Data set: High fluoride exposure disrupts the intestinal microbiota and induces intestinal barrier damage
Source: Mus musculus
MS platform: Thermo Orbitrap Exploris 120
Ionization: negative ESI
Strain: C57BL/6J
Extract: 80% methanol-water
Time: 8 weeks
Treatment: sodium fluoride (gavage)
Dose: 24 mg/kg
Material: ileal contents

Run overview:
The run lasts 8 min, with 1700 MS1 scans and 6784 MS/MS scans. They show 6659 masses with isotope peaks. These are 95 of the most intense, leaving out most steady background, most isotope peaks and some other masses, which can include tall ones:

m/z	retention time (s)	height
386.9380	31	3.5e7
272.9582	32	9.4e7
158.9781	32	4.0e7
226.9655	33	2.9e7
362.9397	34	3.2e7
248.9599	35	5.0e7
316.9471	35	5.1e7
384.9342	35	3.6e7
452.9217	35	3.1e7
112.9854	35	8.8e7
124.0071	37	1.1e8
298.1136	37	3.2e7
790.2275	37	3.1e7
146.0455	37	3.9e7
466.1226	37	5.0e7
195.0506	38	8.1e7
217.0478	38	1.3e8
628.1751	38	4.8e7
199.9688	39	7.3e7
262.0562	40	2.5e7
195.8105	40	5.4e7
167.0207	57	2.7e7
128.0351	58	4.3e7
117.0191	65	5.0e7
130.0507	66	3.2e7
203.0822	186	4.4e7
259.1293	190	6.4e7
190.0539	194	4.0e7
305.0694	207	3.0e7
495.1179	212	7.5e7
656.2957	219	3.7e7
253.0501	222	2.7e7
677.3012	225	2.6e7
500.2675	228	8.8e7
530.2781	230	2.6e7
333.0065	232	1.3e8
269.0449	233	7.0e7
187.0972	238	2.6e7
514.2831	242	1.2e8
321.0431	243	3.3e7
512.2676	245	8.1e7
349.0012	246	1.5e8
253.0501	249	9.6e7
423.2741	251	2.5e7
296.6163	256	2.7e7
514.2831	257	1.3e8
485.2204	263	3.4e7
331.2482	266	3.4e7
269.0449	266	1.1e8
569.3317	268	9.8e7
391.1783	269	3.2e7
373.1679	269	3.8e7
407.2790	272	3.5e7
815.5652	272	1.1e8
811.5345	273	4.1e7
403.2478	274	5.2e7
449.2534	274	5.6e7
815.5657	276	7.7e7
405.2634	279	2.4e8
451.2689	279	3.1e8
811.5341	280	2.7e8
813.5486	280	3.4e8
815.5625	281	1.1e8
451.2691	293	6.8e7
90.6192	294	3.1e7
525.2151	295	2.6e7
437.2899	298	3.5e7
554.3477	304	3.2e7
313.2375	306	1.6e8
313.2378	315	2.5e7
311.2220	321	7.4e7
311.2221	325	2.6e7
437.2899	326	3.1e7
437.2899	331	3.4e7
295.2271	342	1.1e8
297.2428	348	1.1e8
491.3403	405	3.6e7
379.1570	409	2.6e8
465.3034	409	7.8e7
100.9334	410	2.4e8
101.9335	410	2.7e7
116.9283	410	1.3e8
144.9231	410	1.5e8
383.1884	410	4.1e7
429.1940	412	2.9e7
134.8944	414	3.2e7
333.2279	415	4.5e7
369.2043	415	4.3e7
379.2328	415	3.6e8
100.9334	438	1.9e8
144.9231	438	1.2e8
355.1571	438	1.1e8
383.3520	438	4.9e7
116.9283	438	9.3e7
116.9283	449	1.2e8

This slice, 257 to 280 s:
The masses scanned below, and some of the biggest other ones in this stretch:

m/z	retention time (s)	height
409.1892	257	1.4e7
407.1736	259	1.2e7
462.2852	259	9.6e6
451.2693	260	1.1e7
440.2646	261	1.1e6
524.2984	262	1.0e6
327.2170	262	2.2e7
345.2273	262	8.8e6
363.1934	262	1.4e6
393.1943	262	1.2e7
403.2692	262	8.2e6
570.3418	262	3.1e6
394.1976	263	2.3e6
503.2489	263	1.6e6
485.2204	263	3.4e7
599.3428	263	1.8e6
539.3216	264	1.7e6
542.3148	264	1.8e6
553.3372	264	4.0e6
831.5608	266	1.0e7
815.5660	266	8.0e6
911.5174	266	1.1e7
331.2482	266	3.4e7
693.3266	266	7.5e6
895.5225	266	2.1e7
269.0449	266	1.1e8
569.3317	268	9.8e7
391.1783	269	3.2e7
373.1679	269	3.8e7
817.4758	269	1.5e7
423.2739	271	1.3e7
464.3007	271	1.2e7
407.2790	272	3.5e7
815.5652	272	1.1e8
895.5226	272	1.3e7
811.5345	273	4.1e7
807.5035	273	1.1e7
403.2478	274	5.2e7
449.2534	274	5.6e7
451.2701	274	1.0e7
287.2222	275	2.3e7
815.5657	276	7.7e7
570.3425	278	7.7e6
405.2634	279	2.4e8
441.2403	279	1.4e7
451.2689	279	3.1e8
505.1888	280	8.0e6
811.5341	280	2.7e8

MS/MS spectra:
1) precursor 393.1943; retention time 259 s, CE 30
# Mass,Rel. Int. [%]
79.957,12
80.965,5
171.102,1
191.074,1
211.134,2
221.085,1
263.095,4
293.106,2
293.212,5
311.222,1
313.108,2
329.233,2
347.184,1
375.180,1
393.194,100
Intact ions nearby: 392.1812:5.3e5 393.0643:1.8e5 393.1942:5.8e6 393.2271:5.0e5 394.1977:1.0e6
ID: C18H33O7S-; most likely C18H34O7S as [M-H]-. No structure assigned. Estimated probability 0.98.
Assigned peaks: 393.194 C18H33O7S- (precursor); 329.233 C18H33O5- (O2S lost); 311.222 C18H31O4- (H2O3S lost); 293.212 C18H29O3-; 293.106 C12H21O6S-; 263.095 C11H19O5S-; 221.085 C9H17O4S-; 211.134 C12H19O3-; 191.074 C8H15O3S-; 171.102 C9H15O3-; 80.965 HO3S-

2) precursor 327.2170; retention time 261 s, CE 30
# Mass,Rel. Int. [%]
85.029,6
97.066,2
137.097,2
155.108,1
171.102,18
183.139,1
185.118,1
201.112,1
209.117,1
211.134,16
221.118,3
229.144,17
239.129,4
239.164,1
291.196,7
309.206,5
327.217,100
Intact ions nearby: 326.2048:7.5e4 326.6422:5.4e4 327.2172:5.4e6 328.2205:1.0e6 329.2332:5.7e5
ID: FA 18:2;O3, C18H32O5, [M-H]- (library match).
Assigned peaks: 327.217 C18H31O5- (precursor); 309.206 C18H29O4- (H2O lost); 291.196 C18H27O3- (2 H2O lost); 239.129 C13H19O4- (C5H12O lost); 229.144 C12H21O4- (C6H10O lost); 211.134 C12H19O3-; 209.117 C12H17O3-; 185.118 C10H17O3-; 183.139 C11H19O2-; 171.102 C9H15O3-; 155.108 C9H15O2-; 97.066 C6H9O-; 85.029 C4H5O2-

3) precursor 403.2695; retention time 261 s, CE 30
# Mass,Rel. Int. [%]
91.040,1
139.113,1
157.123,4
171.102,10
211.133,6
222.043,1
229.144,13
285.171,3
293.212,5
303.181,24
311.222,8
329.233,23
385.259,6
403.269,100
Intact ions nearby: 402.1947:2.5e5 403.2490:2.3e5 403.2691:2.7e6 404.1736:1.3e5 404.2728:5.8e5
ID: The ion is C21H39O7-. Estimated probability 1.00. Likely class: Fatty Acyls.
Assigned peaks: 403.269 C21H39O7- (precursor); 385.259 C21H37O6- (H2O lost); 329.233 C18H33O5- (C3H6O2 lost); 311.222 C18H31O4- (C3H8O3 lost); 303.181 C15H27O6-; 293.212 C18H29O3-; 285.171 C15H25O5-; 229.144 C12H21O4-; 211.133 C12H19O3-; 171.102 C9H15O3-; 157.123 C9H17O2-; 139.113 C9H15O-; 91.040 C3H7O3-

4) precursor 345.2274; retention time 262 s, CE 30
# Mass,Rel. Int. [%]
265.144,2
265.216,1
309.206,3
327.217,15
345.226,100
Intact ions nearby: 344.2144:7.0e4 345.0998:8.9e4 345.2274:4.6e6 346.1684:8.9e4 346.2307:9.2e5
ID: C18H33O6-; most likely C18H34O6 as [M-H]-. No structure assigned. Estimated probability 0.99.
Ranked candidates for C18H34O6 [M-H]-: Phloionic acid, O=C(O)CCCCCCCC(O)C(O)CCCCCCCC(=O)O: 23%; O=C(O)CCCCCCCCC(O)C(O)CCCCCCC(=O)O (in silico): 5%; 13-(2,3-dihydroxycyclopentyl)-6,7-dihydroxytridecanoic acid, O=C(O)CCCCC(O)C(O)CCCCCCC1CCC(O)C1O: 4%; O=C(O)CCCCCCCCCC(O)C(O)CCCCCC(=O)O (in silico): 3%; something else: 65%
Assigned peaks: 345.226 C18H33O6- (precursor); 327.217 C18H31O5- (H2O lost); 309.206 C18H29O4- (2 H2O lost); 265.216 C17H29O2- (CH4O4 lost); 265.144 C15H21O4-

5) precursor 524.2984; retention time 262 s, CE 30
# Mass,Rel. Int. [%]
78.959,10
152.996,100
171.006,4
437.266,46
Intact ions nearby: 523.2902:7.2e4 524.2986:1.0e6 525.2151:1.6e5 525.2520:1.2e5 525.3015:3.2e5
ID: The ion is C24H47NO9P-. Estimated probability 1.00.
Assigned peaks: 437.266 C21H42O7P- (C3H5NO2 lost); 171.006 C3H8O6P-; 152.996 C3H6O5P-; 78.959 O3P-

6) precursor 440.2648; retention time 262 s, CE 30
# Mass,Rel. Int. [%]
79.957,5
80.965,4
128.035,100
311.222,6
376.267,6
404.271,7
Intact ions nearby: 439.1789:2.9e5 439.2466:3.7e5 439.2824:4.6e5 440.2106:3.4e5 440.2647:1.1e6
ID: Tentative composition C23H38NO7-. This ion alone may not settle the call. Estimated probability 0.56.
Assigned peaks: 311.222 C18H31O4-; 128.035 C5H6NO3-

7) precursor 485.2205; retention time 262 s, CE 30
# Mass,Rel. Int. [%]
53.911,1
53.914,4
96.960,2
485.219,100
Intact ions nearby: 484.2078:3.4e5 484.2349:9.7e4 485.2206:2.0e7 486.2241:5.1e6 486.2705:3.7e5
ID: Tentative composition C24H37O8S-.

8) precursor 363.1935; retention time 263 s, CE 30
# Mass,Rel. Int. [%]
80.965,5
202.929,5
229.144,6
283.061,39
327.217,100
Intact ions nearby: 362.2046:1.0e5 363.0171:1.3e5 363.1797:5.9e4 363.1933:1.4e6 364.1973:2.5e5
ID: Elutes with scan 2, and the two masses fit one molecule, C18H32O5, as [M-H]- there and [M+Cl]- here. A weak lead: FA 18:2;O3, C18H32O5, [M+Cl]-. This ion alone may not settle the call. Estimated probability 0.67.
Assigned peaks: 327.217 C18H31O5- (HCl lost); 229.144 C12H21O4-

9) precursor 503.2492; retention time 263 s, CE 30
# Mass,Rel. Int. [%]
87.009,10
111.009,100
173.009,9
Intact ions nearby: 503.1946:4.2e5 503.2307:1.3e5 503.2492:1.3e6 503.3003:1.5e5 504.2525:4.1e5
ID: Formula only (level 4): ion C24H39O11-; adduct uncertain.
Assigned peaks: 173.009 C6H5O6-; 111.009 C5H3O3-; 87.009 C3H3O3-

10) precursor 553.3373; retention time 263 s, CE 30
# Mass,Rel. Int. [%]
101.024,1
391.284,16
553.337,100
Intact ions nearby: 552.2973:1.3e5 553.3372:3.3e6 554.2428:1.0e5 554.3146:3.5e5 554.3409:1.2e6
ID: The ion is C30H49O9-. Estimated probability 1.00.
Assigned peaks: 553.337 C30H49O9- (precursor); 391.284 C24H39O4-; 101.024 C4H5O3-

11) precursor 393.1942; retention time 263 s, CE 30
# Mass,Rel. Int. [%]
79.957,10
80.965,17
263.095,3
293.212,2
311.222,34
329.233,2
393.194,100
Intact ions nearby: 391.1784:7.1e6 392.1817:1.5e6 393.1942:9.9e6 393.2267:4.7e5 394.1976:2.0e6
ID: The ion is C18H33O7S-. Estimated probability 0.96.
Assigned peaks: 393.194 C18H33O7S- (precursor); 329.233 C18H33O5- (O2S lost); 311.222 C18H31O4- (H2O3S lost); 293.212 C18H29O3-; 263.095 C11H19O5S-; 80.965 HO3S-

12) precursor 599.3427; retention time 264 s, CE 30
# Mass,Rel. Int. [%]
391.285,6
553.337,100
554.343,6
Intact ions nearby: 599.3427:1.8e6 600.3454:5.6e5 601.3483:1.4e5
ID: The ion is C31H51O11-. Estimated probability 1.00.
Assigned peaks: 553.337 C30H49O9- (CH2O2 lost); 391.285 C24H39O4-

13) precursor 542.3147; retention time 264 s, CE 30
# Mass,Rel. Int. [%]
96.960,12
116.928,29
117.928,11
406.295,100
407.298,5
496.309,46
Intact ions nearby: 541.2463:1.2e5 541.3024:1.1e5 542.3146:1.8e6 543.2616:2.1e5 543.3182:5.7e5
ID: The ion is C28H48NO7S-. Estimated probability 0.95. Likely class: Steroids and steroid derivatives.
Assigned peaks: 496.309 C27H46NO5S- (CH2O2 lost); 406.295 C24H40NO4-; 96.960 HO4S-

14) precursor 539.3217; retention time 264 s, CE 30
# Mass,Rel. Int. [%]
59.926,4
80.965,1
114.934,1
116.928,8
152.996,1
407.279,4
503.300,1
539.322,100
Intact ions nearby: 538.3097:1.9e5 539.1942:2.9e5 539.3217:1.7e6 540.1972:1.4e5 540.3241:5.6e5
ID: Tentative composition C29H48NO6S-. What was isolated is the M+1 isotope of that ion.

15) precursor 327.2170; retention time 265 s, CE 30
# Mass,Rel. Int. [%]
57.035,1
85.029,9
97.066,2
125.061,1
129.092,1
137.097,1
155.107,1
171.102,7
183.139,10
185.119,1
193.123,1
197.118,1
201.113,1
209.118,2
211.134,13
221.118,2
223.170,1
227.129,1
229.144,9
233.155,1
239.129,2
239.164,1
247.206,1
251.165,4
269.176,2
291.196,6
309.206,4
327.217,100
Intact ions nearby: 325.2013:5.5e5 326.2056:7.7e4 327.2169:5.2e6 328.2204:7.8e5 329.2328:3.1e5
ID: Level 3: C18H32O5 | [M-H]- | FA 18:2;O3 or isomer. The places of the oxygens and of any double bond are not determined.
Assigned peaks: 327.217 C18H31O5- (precursor); 309.206 C18H29O4- (H2O lost); 291.196 C18H27O3- (2 H2O lost); 247.206 C17H27O- (CH4O4 lost); 239.129 C13H19O4- (C5H12O lost); 229.144 C12H21O4- (C6H10O lost); 227.129 C12H19O4-; 211.134 C12H19O3-; 209.118 C12H17O3-; 197.118 C11H17O3-; 193.123 C12H17O2-; 185.119 C10H17O3-; 183.139 C11H19O2-; 171.102 C9H15O3-; 155.107 C9H15O2-; 97.066 C6H9O-; 85.029 C4H5O2-; 57.035 C3H5O-

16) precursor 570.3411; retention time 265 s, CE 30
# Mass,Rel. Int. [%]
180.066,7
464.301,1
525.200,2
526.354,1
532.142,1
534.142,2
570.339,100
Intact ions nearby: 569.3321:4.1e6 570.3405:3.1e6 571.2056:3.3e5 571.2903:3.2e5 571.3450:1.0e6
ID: Likely Tyr-CA, CC(CCC(=O)NC(Cc1ccc(O)cc1)C(=O)O)C1CCC2C3C(O)CC4CC(O)CCC4(C)C3CC(O)C12C or a close isomer (C33H49NO7, [M-H]-). Estimated probability 0.85.
Ranked candidates for C33H49NO7 [M-H]-: Tyr-CA, CC(CCC(=O)NC(Cc1ccc(O)cc1)C(=O)O)C1CCC2C3C(O)CC4CC(O)CCC4(C)C3CC(O)C12C: 10%; Tyr-aMCA, CC(CCC(=O)NC(Cc1ccc(O)cc1)C(=O)O)C1CCC2C3C(O)C(O)C4CC(O)CCC4(C)C3CCC12C (in silico): 5%; CC(CCC(=O)NC(Cc1ccc(O)cc1)C(=O)O)C1C(O)CC2C3C(O)CC4CC(O)CCC4(C)C3CCC21C (in silico): 3%; something else: 82%
Assigned peaks: 570.339 C33H48NO7- (precursor); 526.354 C32H48NO5- (CO2 lost); 464.301 C26H42NO6-; 180.066 C9H10NO3-

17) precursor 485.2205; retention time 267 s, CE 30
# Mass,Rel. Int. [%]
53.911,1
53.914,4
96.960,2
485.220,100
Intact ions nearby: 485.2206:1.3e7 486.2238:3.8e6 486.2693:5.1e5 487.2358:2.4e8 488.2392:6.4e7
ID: Tentative composition C24H37O8S-.

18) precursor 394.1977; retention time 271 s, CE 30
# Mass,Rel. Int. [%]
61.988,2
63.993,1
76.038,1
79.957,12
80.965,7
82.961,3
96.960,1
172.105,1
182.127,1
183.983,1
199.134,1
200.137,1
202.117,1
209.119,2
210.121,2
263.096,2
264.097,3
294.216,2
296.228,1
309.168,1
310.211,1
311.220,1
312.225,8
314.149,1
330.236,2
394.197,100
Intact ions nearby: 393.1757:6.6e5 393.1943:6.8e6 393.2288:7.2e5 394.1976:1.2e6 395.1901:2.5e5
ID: Tentative composition C18H33O7S-. What was isolated is the M+1 isotope of that ion. Estimated probability 0.74.

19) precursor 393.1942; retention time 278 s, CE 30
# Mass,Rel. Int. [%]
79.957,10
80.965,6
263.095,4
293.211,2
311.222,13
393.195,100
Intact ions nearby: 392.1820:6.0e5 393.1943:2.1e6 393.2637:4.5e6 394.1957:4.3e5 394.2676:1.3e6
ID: The ion is C18H33O7S-. A better scan would help confirm this. Estimated probability 0.94. The spectrum may be mixed.
Assigned peaks: 393.195 C18H33O7S- (precursor); 311.222 C18H31O4- (H2O3S lost); 293.211 C18H29O3-; 263.095 C11H19O5S-; 80.965 HO3S-

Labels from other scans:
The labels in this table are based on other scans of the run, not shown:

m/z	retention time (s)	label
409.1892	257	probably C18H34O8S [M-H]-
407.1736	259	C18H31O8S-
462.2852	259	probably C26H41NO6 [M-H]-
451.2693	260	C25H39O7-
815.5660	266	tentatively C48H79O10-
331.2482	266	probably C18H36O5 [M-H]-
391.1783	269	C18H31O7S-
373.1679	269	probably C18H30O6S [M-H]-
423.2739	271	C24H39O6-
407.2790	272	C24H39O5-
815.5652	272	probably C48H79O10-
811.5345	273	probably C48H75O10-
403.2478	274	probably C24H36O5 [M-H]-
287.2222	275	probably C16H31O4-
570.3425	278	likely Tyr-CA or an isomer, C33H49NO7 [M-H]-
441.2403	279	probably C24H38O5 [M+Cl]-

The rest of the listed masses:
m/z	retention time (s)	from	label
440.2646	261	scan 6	tentatively C23H38NO7-
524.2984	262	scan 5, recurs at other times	C24H47NO9P- (perhaps background, or a peak's tail)
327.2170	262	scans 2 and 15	putatively FA 18:2;O3, C18H32O5 [M-H]-
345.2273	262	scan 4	probably C18H34O6 [M-H]-
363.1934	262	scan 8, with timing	probably [M+Cl]- of the molecule that gives 327.2170 (putatively FA 18:2;O3)
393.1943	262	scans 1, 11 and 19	probably C18H34O7S [M-H]-
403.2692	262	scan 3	C21H39O7-
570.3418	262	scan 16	likely Tyr-CA or an isomer, C33H49NO7 [M-H]-
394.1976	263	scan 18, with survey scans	probably an isotope peak of 393.1943
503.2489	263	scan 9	C24H39O11-
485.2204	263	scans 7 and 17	tentatively C24H37O8S-
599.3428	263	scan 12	C31H51O11-
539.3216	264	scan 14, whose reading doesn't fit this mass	unassigned
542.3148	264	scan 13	C28H48NO7S-
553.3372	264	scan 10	C30H49O9-
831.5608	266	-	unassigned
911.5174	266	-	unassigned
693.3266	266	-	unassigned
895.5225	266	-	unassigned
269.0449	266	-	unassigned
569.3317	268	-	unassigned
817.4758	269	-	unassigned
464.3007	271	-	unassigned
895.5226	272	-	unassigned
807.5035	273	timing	probably [2M-H]- of the molecule that gives 403.2478 (C24H36O5)
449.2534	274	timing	probably [M+HCOO]- of the molecule that gives 403.2478 (C24H36O5)
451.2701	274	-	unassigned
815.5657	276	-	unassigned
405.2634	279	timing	probably [M-H]- of the molecule that gives 441.2403 (C24H38O5)
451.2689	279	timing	probably [M+HCOO]- of the molecule that gives 441.2403 (C24H38O5)
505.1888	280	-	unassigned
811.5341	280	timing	probably [2M-H]- of the molecule that gives 441.2403 (C24H38O5)

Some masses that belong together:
- At 262 s, 2 masses probably come from one molecule, putatively FA 18:2;O3 (C18H32O5): 327.2170 [M-H]- and 363.1934 [M+Cl]-.
- At 274 s, 3 masses probably come from one molecule, C24H36O5: 403.2478 [M-H]-, 449.2534 [M+HCOO]- and 807.5035 [2M-H]-.
- At 279 s, 4 masses probably come from one molecule, C24H38O5: 441.2403 [M+Cl]-, 405.2634 [M-H]-, 451.2689 [M+HCOO]- and 811.5341 [2M-H]-.